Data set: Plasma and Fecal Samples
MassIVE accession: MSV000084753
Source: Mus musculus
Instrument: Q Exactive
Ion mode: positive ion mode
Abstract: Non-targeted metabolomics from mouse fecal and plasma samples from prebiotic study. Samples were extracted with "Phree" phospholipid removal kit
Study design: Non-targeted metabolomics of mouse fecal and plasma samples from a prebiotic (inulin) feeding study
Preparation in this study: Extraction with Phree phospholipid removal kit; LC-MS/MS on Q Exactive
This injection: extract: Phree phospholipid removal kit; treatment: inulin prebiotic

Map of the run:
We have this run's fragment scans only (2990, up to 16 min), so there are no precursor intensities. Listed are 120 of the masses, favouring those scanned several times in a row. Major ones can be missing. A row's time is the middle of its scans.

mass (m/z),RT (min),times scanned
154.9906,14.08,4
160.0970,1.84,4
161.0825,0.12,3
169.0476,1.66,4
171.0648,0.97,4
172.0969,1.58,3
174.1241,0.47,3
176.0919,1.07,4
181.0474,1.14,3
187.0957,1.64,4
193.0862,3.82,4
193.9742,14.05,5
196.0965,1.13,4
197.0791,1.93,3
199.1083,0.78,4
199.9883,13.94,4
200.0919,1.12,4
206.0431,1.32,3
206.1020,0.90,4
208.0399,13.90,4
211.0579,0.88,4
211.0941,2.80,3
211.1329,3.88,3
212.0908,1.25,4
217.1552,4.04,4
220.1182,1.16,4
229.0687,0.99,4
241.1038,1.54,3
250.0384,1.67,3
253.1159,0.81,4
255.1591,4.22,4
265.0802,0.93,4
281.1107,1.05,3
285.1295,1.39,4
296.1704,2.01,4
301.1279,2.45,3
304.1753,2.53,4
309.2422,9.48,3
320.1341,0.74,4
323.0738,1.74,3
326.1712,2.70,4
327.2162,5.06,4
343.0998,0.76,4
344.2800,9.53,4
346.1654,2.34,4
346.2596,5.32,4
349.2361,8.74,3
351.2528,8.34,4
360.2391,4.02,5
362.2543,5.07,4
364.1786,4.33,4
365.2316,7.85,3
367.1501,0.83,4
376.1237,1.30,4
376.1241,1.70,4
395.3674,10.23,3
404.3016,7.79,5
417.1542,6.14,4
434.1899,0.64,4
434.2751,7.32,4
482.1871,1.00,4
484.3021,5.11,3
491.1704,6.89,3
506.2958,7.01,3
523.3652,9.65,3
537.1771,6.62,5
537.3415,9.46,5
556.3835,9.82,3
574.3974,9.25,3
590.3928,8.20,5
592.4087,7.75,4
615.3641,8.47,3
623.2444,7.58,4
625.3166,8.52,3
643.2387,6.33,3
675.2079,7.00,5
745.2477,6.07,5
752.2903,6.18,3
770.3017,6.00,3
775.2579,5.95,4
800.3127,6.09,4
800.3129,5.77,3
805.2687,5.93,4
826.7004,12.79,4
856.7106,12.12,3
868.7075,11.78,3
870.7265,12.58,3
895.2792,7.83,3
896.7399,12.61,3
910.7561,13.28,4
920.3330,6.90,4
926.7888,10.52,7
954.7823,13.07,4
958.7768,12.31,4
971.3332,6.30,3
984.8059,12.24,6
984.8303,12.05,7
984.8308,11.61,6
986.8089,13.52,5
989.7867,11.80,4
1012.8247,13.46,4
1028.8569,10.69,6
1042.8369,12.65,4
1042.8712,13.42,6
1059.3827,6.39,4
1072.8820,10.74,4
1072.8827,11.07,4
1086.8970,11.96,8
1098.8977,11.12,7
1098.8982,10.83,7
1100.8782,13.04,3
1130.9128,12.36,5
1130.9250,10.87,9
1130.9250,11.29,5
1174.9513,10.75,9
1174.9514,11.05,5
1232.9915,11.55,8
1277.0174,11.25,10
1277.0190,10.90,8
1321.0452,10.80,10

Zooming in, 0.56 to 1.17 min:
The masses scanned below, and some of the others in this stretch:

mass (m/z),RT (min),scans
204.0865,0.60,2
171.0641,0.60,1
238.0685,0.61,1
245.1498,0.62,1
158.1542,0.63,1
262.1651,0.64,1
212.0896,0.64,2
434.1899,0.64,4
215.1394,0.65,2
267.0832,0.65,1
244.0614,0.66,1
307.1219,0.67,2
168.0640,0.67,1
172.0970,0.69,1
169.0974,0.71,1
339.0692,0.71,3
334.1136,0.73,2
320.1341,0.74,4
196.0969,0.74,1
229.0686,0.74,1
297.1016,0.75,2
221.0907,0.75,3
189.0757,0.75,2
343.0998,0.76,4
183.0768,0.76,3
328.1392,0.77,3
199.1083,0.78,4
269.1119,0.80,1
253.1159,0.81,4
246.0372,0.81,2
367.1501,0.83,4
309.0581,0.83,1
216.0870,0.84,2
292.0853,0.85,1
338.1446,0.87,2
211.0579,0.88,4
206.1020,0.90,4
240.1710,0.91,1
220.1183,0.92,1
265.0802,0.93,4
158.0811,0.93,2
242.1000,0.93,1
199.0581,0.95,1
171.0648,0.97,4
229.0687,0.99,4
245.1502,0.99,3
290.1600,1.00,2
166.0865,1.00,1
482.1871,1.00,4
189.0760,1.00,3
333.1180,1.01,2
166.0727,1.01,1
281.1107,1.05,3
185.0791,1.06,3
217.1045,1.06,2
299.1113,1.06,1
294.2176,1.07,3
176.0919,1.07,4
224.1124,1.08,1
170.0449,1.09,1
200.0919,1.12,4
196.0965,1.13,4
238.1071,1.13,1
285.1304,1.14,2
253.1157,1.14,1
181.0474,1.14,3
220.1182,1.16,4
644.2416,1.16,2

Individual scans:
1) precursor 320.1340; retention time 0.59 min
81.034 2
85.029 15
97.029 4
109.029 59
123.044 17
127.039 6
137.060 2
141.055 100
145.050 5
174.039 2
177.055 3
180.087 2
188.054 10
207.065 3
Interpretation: The ion is C13H22NO8+. (p = 1.00). Likely class: Organooxygen compounds.
Peak assignments:
- 85.029: C4H5O2+
- 97.029: C5H5O2+
- 109.029: C6H5O2+
- 123.044: C7H7O2+
- 127.039: C6H7O3+
- 141.055: C7H9O3+
- 145.050: C6H9O4+

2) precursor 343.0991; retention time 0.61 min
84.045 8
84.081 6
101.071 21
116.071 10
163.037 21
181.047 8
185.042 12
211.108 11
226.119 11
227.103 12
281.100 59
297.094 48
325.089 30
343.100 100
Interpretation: Neutral losses: H2O to 325.089, CH2O2 to 297.094, C6H10O5 to 181.047, C6H12O6 to 163.037. Small ions: 116.071 C5H10NO2+, 101.071 C4H9N2O+, 84.081 C5H10N+, 84.045 C4H6NO+.

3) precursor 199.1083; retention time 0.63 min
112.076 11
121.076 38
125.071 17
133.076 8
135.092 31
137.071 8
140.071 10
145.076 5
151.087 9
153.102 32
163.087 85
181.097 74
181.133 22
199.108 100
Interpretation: Likely formula C9H14N2O3 ([M+H]+, ion C9H15N2O3+). (p = 0.97). Likely class: Diazines.
Peak assignments:
- 112.076: C6H10NO+ loss of C3H5NO2
- 121.076: C7H9N2+ loss of C2H6O3
- 125.071: C6H9N2O+ loss of C3H6O2
- 133.076: C8H9N2+
- 135.092: C8H11N2+ loss of CH2O2 + H2O
- 137.071: C7H9N2O+ loss of C2H6O2
- 140.071: C7H10NO2+ loss of C2H5NO
- 145.076: C9H9N2+ loss of 3 H2O
- 151.087: C8H11N2O+ loss of CH4O2
- 153.102: C8H13N2O+ loss of CH2O2
- 163.087: C9H11N2O+ loss of 2 H2O
- 181.097: C9H13N2O2+ loss of H2O
- 199.108: precursor
Candidates for C9H14N2O3 [M+H]+, with the chance of each:
- 2-Methyl-3-(2',3',4'-trihydroxybutyl)pyrazine, Cc1nccnc1CC(O)C(O)CO: 0.26
- 4-(6-methylpyrazin-2-yl)butane-1,2,3-triol, Cc1cncc(CC(O)C(O)CO)n1: 0.22
- none of these: 0.52

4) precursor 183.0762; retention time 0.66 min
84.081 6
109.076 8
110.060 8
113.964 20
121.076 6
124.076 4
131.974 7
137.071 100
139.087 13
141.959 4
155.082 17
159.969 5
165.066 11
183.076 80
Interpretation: The ion is C8H11N2O3+. (p = 0.99).
Peak assignments:
- 84.081: C5H10N+ loss of C3HNO3
- 109.076: C6H9N2+ loss of C2H2O3
- 110.060: C6H8NO+ loss of C2H3NO2
- 121.076: C7H9N2+ loss of CH2O3
- 124.076: C7H10NO+ loss of CHNO2
- 137.071: C7H9N2O+ loss of CH2O2
- 139.087: C7H11N2O+ loss of CO2
- 155.082: C7H11N2O2+ loss of CO
- 165.066: C8H9N2O2+ loss of H2O
- 183.076: precursor

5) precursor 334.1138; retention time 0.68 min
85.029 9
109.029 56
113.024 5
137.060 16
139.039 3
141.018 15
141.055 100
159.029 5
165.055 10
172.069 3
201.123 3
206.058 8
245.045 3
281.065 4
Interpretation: Likely formula C13H16O9 ([M+NH4]+, ion C13H20NO9+). (p = 0.96). Likely class: Organooxygen compounds.
Peak assignments:
- 85.029: C4H5O2+
- 109.029: C6H5O2+
- 113.024: C5H5O3+
- 137.060: C8H9O2+
- 141.018: C6H5O4+
- 141.055: C7H9O3+
- 159.029: C6H7O5+
- 165.055: C9H9O3+
Candidates for C13H16O9 [M+NH4]+, with the chance of each:
- 2-methoxyhydroquinone glucuronide, COc1cc(OC2OC(C(=O)O)C(O)C(O)C2O)ccc1O: 0.12
- none of these: 0.88

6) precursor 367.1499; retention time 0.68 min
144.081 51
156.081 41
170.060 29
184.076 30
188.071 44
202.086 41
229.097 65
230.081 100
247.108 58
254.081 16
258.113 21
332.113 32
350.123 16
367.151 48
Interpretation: Formula C17H22N2O7 ([M+H]+), rings plus double bonds: 8. No structure assigned.
Peak assignments:
- 144.081: C10H10N+
- 156.081: C11H10N+
- 170.060: C11H8NO+
- 184.076: C12H10NO+
- 188.071: C11H10NO2+
- 202.086: C12H12NO2+
- 229.097: C13H13N2O2+
- 230.081: C13H12NO3+
- 247.108: C13H15N2O3+
- 254.081: C15H12NO3+
- 258.113: C15H16NO3+
- 332.113: C17H18NO6+ loss of H2O + NH3
- 350.123: C17H20NO7+ loss of NH3
- 367.151: precursor

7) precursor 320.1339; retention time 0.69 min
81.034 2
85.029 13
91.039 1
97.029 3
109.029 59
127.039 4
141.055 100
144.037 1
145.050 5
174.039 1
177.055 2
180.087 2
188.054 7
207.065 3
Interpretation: The ion is C13H22NO8+. (p = 1.00). Likely class: Organooxygen compounds.
Peak assignments:
- 85.029: C4H5O2+
- 109.029: C6H5O2+
- 127.039: C6H7O3+
- 141.055: C7H9O3+
- 145.050: C6H9O4+

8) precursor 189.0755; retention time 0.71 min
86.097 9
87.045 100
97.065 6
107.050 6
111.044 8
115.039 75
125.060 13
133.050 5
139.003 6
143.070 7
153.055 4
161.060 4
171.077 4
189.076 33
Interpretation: The ion is C8H13O5+. (p = 0.99).
Peak assignments:
- 87.045: C4H7O2+
- 97.065: C6H9O+ loss of C2H4O4
- 107.050: C7H7O+
- 111.044: C6H7O2+ loss of C2H6O3
- 115.039: C5H7O3+ loss of C3H6O2
- 125.060: C7H9O2+ loss of CH2O2 + H2O
- 133.050: C5H9O4+ loss of C3H4O
- 143.070: C7H11O3+ loss of CH2O2
- 153.055: C8H9O3+ loss of 2 H2O
- 189.076: precursor

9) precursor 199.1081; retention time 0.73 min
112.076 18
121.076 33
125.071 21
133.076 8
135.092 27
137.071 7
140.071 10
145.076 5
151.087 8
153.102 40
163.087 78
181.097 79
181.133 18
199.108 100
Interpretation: Likely formula C9H14N2O3 ([M+H]+, ion C9H15N2O3+). (p = 0.96). Likely class: Diazines.
Peak assignments:
- 112.076: C6H10NO+ loss of C3H5NO2
- 121.076: C7H9N2+ loss of C2H6O3
- 125.071: C6H9N2O+ loss of C3H6O2
- 133.076: C8H9N2+
- 135.092: C8H11N2+ loss of CH2O2 + H2O
- 137.071: C7H9N2O+ loss of C2H6O2
- 140.071: C7H10NO2+ loss of C2H5NO
- 145.076: C9H9N2+ loss of 3 H2O
- 151.087: C8H11N2O+ loss of CH4O2
- 153.102: C8H13N2O+ loss of CH2O2
- 163.087: C9H11N2O+ loss of 2 H2O
- 181.097: C9H13N2O2+ loss of H2O
- 199.108: precursor
Candidates for C9H14N2O3 [M+H]+, with the chance of each:
- 2-Methyl-3-(2',3',4'-trihydroxybutyl)pyrazine, Cc1nccnc1CC(O)C(O)CO: 0.26
- 4-(6-methylpyrazin-2-yl)butane-1,2,3-triol, Cc1cncc(CC(O)C(O)CO)n1: 0.22
- none of these: 0.52

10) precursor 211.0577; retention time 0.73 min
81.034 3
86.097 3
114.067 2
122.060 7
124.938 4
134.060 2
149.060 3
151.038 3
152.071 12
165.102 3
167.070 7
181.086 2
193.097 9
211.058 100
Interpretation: Small ions: 114.067 C4H8N3O+, 81.034 C5H5O+.

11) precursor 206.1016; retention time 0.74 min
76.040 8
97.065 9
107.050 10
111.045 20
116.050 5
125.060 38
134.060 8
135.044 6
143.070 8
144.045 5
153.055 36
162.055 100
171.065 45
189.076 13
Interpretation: Likely formula C8H12O5 ([M+NH4]+, ion C8H16NO5+). This scan alone may not settle the call. (p = 0.84).
Peak assignments:
- 97.065: C6H9O+
- 107.050: C7H7O+
- 111.045: C6H7O2+
- 125.060: C7H9O2+
- 135.044: C8H7O2+
- 143.070: C7H11O3+ loss of CH5NO2
- 153.055: C8H9O3+ loss of 2 H2O + NH3
- 171.065: C8H11O4+ loss of H2O + NH3
- 189.076: C8H13O5+ loss of NH3

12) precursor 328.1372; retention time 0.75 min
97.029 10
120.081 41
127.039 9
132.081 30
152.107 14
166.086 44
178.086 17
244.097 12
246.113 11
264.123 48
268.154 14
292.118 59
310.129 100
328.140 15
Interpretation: Likely formula C15H21NO7 ([M+H]+, ion C15H22NO7+). (p = 0.71).
Peak assignments:
- 97.029: C5H5O2+
- 120.081: C8H10N+
- 127.039: C6H7O3+
- 132.081: C9H10N+
- 152.107: C9H14NO+
- 166.086: C9H12NO2+
- 178.086: C10H12NO2+
- 244.097: C14H14NO3+
- 246.113: C14H16NO3+
- 264.123: C14H18NO4+ loss of CH2O2 + H2O
- 292.118: C15H18NO5+ loss of 2 H2O
- 310.129: C15H20NO6+ loss of H2O
- 328.140: precursor

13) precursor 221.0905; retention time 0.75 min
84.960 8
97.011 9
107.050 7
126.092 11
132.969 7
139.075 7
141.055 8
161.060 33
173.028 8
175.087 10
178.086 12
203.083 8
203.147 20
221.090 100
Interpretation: Comes out with scan 3, and the two masses fit one molecule, C9H14N2O3, as [M+H]+ there and [M+Na]+ here. The ion is then C9H14N2NaO3+.

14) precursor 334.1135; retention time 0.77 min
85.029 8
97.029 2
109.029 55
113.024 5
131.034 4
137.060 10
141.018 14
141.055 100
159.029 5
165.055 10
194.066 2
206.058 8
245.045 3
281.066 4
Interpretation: The ion is C13H20NO9+. (p = 1.00). Likely class: Organooxygen compounds.
Peak assignments:
- 85.029: C4H5O2+
- 109.029: C6H5O2+
- 113.024: C5H5O3+
- 137.060: C8H9O2+
- 141.018: C6H5O4+
- 141.055: C7H9O3+
- 159.029: C6H7O5+
- 165.055: C9H9O3+

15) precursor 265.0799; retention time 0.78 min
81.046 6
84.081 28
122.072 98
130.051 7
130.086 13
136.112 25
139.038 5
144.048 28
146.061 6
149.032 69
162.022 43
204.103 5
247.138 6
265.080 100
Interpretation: The ion is C10H14N2NaO5+. This scan alone may not settle the call.

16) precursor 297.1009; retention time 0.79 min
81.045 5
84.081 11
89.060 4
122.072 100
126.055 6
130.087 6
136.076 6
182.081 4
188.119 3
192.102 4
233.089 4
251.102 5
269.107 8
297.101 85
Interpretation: The ion is C12H17N4O3S+. (p = 0.98). Likely class: Diazines.
Peak assignments:
- 81.045: C4H5N2+
- 84.081: C5H10N+
- 122.072: C6H8N3+
- 126.055: C6H8NO2+
- 130.087: C6H12NO2+
- 136.076: C8H10NO+
- 192.102: C11H14NO2+
- 269.107: C11H17N4O2S+ loss of CO
- 297.101: precursor

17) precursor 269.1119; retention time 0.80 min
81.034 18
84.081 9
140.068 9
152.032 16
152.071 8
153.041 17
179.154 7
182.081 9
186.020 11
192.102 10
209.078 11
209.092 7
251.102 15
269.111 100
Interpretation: Neutral losses: H2O to 251.102, C2H4O2 to 209.092, C5H7NO3 to 140.068. Small ions: 152.071 C8H10NO2+, 84.081 C5H10N+, 81.034 C5H5O+.

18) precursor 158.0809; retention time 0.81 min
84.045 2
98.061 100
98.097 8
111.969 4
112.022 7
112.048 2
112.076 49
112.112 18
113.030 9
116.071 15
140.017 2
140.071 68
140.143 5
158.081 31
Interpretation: Likely formula C7H11NO3 ([M+H]+, ion C7H12NO3+). (p = 0.72).
Peak assignments:
- 98.061: C5H8NO+ loss of C2H4O2
- 112.076: C6H10NO+ loss of CH2O2
- 116.071: C5H10NO2+ loss of C2H2O
- 140.071: C7H10NO2+ loss of H2O
- 158.081: precursor

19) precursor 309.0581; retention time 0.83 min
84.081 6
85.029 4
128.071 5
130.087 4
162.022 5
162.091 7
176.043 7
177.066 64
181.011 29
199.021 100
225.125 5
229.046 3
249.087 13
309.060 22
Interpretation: Likely formula C12H14O8 ([M+Na]+, ion C12H14NaO8+). (p = 0.99).
Peak assignments:
- 181.011: C6H6NaO5+
- 199.021: C6H8NaO6+
- 309.060: precursor
Candidates for C12H14O8 [M+Na]+, with the chance of each:
- O=C(O)C1OC(Oc2cccc(O)c2)C(O)C(O)C1O: 0.18
- Quinol glucuronide, O=C(O)C1OC(Oc2ccc(O)cc2)C(O)C(O)C1O: 0.15
- Diphenol glucuronide, O=C(O)C1OC(Oc2ccccc2O)C(O)C(O)C1O: 0.13
- none of these: 0.54

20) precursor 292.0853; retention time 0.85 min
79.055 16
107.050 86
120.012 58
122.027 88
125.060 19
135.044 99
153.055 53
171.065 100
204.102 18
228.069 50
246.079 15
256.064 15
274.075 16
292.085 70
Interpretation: Likely formula C11H17NO6S ([M+H]+, ion C11H18NO6S+). (p = 0.94). Likely class: Carboxylic acids and derivatives.
Peak assignments:
- 79.055: C6H7+
- 107.050: C7H7O+
- 120.012: C3H6NO2S+
- 122.027: C3H8NO2S+
- 125.060: C7H9O2+
- 135.044: C8H7O2+
- 153.055: C8H9O3+
- 171.065: C8H11O4+
- 228.069: C10H14NO3S+ loss of CH2O2 + H2O
- 246.079: C10H16NO4S+ loss of CH2O2
- 256.064: C11H14NO4S+ loss of 2 H2O
- 274.075: C11H16NO5S+ loss of H2O
- 292.085: precursor
Candidates for C11H17NO6S [M+H]+, with the chance of each:
- Hawkinsin, NC(CSC1CC(O)C=CC1(O)CC(=O)O)C(=O)O: 0.44
- NC(CSC(C=CCCC(=O)O)CC(=O)O)C(=O)O (in silico): 0.07
- none of these: 0.49

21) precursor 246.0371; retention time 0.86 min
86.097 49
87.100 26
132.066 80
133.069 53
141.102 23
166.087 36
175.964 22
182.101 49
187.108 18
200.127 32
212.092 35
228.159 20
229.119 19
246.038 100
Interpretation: The ion is C10H9NNaO5+. This ion alone may not settle the call. Some main peaks are unassigned, so the spectrum may be mixed.

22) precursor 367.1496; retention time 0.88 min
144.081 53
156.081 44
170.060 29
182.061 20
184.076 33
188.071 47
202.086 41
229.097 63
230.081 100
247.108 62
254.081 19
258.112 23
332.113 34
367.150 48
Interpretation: Neutral losses: H2O + NH3 to 332.113. Candidate ion formulas, none certain: C17H23N2O7+, score 0.85. If right, neutral C17H22N2O7, [M+H]+. If C17H23N2O7+: fragments: 332.113 C17H18NO6+, 258.112 C15H16NO3+, 254.081 C15H12NO3+, 247.108 C13H15N2O3+, 230.081 C13H12NO3+, 229.097 C13H13N2O2+, 202.086 C12H12NO2+, 188.071 C11H10NO2+, 184.076 C12H10NO+, 182.061 C12H8NO+, 170.060 C11H8NO+, 156.081 C11H10N+, 144.081 C10H10N+.

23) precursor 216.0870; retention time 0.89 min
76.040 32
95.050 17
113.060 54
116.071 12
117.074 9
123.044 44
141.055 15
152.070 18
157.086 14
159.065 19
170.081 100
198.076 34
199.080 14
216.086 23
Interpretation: Likely formula C9H13NO5 ([M+H]+, ion C9H14NO5+). (p = 0.87). Likely class: Carboxylic acids and derivatives.
Peak assignments:
- 76.040: C2H6NO2+
- 95.050: C6H7O+
- 113.060: C6H9O2+
- 116.071: C5H10NO2+
- 123.044: C7H7O2+ loss of C2H7NO3
- 141.055: C7H9O3+ loss of C2H5NO2
- 152.070: C8H10NO2+ loss of CH2O2 + H2O
- 157.086: C8H13O3+ loss of CHNO2
- 159.065: C7H11O4+ loss of C2H3NO
- 170.081: C8H12NO3+ loss of CH2O2
- 198.076: C9H12NO4+ loss of H2O
- 216.086: precursor

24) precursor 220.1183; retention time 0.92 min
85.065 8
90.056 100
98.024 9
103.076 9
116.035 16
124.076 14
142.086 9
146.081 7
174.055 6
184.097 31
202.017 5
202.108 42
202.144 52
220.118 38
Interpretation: [M+H]+ of C9H17NO5, probably pantothenic acid, CC(C)(CO)C(O)C(=O)NCCC(=O)O. (p = 0.85).
Peak assignments:
- 85.065: C5H9O+
- 90.056: C3H8NO2+
- 98.024: C4H4NO2+
- 103.076: C5H11O2+ (piece *C(O)C(C)(C)CO)
- 116.035: C4H6NO3+ (piece *C(=O)NCCC(=O)O)
- 124.076: C7H10NO+
- 142.086: C7H12NO2+ loss of C2H6O3
- 146.081: C6H12NO3+ (piece *NC(=O)C(O)C(C)(C)CO)
- 184.097: C9H14NO3+ loss of 2 H2O
- 202.108: C9H16NO4+ loss of H2O
- 220.118: precursor
Candidates for C9H17NO5 [M+H]+, with the chance of each:
- pantothenic acid, CC(C)(CO)C(O)C(=O)NCCC(=O)O: 0.85
- none of these: 0.15

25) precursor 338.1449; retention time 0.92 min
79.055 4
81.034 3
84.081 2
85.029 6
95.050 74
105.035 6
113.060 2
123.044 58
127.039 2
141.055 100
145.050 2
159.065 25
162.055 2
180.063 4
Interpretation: Likely formula C13H20O9 ([M+NH4]+, ion C13H24NO9+). (p = 0.99).
Peak assignments:
- 79.055: C6H7+
- 85.029: C4H5O2+
- 95.050: C6H7O+
- 105.035: C7H5O+
- 123.044: C7H7O2+
- 141.055: C7H9O3+
- 159.065: C7H11O4+

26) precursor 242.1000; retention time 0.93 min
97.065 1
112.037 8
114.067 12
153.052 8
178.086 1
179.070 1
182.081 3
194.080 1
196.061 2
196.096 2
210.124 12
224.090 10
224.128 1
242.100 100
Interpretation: Comes out with scan 24, and the two masses fit one molecule, C9H17NO5, as [M+H]+ there and [M+Na]+ here. The ion is then C9H17NNaO5+.
Peak assignments:
- 97.065: C6H9O+
- 112.037: C3H7NNaO2+
- 153.052: C6H10NaO3+ loss of C3H7NO2
- 182.081: C9H12NO3+
- 194.080: C8H13NNaO3+ loss of CH4O2
- 224.090: C9H15NNaO4+ loss of H2O
- 242.100: precursor

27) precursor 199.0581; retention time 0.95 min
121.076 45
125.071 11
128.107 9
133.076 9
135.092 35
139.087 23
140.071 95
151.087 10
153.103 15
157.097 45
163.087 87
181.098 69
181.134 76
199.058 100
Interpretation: Best ion formula, uncertain: C7H12NaO5+. The call may need more than this one scan. Some main peaks are unassigned, so the spectrum may be mixed.

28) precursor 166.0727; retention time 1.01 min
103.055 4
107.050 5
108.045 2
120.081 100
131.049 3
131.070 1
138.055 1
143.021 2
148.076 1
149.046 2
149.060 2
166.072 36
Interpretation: Best ion formula, uncertain: C6H8N5O+. Some main peaks are unassigned, so the spectrum may be mixed.

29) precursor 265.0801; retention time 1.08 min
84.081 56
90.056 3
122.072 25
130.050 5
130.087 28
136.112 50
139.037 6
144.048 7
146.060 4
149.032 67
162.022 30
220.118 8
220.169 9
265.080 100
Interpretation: [M+Na]+ of C10H14N2O5; best candidate, uncertain: Thymidine, Cc1cn(C2CC(O)C(CO)O2)c(=O)[nH]c1=O. This scan alone may not settle the call. (p = 0.62).
Peak assignments:
- 84.081: C5H10N+
- 90.056: C3H8NO2+
- 130.050: C5H8NO3+
- 130.087: C6H12NO2+
- 139.037: C5H8NaO3+
- 146.060: C9H8NO+
- 149.032: C5H6N2NaO2+
- 265.080: precursor
Candidates for C10H14N2O5 [M+Na]+, with the chance of each:
- Thymidine, Cc1cn(C2CC(O)C(CO)O2)c(=O)[nH]c1=O: 0.62
- Cc1cn(C2OCC(O)C2CO)c(=O)nc1O: 0.04
- none of these: 0.34

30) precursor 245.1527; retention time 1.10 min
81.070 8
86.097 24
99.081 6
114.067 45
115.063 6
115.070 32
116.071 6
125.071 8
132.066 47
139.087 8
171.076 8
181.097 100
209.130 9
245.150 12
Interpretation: Small ions: 99.081 C6H11O+, 86.097 C5H12N+, 81.070 C6H9+.

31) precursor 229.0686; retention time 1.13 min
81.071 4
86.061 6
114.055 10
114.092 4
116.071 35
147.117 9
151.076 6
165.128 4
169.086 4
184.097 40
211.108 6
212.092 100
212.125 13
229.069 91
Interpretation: Best ion formula, uncertain: C8H14NaO6+. The call may need more than this one scan. Some main peaks are unassigned, so the spectrum may be mixed.

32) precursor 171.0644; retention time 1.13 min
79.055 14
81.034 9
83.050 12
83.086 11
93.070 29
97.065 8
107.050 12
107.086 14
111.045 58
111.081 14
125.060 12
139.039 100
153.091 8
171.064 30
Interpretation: This mass peaks at the same time as that of scan 11, and together they fit one molecule, C8H12O5, as [M+NH4]+ there and [M+H-H2O]+ here. The ion is then C8H11O4+.
Peak assignments:
- 79.055: C6H7+ loss of C2H4O4
- 81.034: C5H5O+ loss of C3H6O3
- 83.050: C5H7O+ loss of C3H4O3
- 83.086: C6H11+ loss of C2O4
- 93.070: C7H9+ loss of CH2O4
- 97.065: C6H9O+ loss of C2H2O3
- 107.050: C7H7O+ loss of CH2O2 + H2O
- 111.045: C6H7O2+ loss of C2H4O2
- 125.060: C7H9O2+ loss of CH2O2
- 139.039: C7H7O3+ loss of CH4O
- 171.064: precursor

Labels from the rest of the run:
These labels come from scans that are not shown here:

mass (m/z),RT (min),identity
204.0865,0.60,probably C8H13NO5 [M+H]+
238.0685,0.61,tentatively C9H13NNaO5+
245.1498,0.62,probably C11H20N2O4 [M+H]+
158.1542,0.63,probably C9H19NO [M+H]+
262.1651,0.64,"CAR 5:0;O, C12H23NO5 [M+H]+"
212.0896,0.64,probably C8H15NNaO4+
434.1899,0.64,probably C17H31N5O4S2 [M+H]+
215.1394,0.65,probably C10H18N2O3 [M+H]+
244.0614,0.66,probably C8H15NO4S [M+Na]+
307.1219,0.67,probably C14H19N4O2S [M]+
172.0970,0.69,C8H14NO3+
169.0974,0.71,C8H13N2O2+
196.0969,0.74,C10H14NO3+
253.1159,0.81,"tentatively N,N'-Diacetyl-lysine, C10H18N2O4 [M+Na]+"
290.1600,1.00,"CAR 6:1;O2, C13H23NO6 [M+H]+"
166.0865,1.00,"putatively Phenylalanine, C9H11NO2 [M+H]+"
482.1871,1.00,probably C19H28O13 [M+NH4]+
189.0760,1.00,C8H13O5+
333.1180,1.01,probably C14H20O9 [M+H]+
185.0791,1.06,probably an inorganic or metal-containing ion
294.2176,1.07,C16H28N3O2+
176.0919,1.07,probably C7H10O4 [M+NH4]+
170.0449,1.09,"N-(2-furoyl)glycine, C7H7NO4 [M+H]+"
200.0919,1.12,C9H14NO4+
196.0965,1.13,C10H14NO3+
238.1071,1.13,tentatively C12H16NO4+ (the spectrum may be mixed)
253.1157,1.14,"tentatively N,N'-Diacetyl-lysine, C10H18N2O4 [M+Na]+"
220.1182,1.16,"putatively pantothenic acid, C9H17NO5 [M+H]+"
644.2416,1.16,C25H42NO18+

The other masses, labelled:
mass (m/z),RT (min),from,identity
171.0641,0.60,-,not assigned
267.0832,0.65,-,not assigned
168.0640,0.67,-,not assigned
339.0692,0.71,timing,probably [M+Na]+ of the molecule that gives 334.1136 (C13H16O9)
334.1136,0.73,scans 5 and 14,probably C13H16O9 [M+NH4]+
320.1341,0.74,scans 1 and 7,C13H22NO8+
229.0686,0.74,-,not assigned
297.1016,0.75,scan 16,C12H17N4O3S+
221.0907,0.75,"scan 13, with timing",probably [M+Na]+ of the molecule that gives 199.1083 (C9H14N2O3)
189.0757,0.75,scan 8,C8H13O5+
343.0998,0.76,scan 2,not assigned
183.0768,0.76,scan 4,C8H11N2O3+
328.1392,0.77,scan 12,probably C15H21NO7 [M+H]+
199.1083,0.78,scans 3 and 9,probably C9H14N2O3 [M+H]+
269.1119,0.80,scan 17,not assigned
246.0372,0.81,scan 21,probably C10H9NNaO5+ (the spectrum may be mixed)
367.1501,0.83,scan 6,probably C17H22N2O7 [M+H]+
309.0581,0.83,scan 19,probably C12H14O8 [M+Na]+
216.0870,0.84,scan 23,probably C9H13NO5 [M+H]+
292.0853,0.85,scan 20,probably C11H17NO6S [M+H]+
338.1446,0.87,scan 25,probably C13H20O9 [M+NH4]+
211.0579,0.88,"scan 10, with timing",probably [M+Na]+ of the molecule that gives 206.1020 (C8H12O5)
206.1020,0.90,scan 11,probably C8H12O5 [M+NH4]+
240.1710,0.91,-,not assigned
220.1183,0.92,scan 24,"likely pantothenic acid, C9H17NO5 [M+H]+"
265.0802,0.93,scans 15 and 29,"tentatively Thymidine, C10H14N2O5 [M+Na]+"
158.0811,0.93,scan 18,probably C7H11NO3 [M+H]+
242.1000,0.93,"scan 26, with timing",probably [M+Na]+ of the molecule that gives 220.1183 (likely pantothenic acid)
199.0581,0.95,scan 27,tentatively C7H12NaO5+ (the spectrum may be mixed)
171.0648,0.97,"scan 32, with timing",probably [M+H-H2O]+ of the molecule that gives 206.1020 (C8H12O5)
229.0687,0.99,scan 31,tentatively C8H14NaO6+ (the spectrum may be mixed)
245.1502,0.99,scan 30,not assigned
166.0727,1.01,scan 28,tentatively C6H8N5O+ (the spectrum may be mixed)
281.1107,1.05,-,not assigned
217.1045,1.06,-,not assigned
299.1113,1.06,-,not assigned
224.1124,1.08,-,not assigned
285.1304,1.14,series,"likely a PEG-type polymer or detergent, one of a series with steps of C2H4O"
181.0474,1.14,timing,probably [M+Na]+ of the molecule that gives 176.0919 (C7H10O4)

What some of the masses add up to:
- At 0.73 min, 2 masses probably come from one molecule, C13H16O9: 334.1136 [M+NH4]+ and 339.0692 [M+Na]+.
- At 0.78 min, 2 masses probably come from one molecule, C9H14N2O3: 199.1083 [M+H]+ and 221.0907 [M+Na]+.
- At 0.90 min, 3 masses probably come from one molecule, C8H12O5: 206.1020 [M+NH4]+, 211.0579 [M+Na]+ and 171.0648 [M+H-H2O]+.
- At 0.92 min, 2 masses probably come from one molecule, likely pantothenic acid (C9H17NO5): 220.1183 [M+H]+ and 242.1000 [M+Na]+.
- At 1.07 min, 2 masses probably come from one molecule, C7H10O4: 176.0919 [M+NH4]+ and 181.0474 [M+Na]+.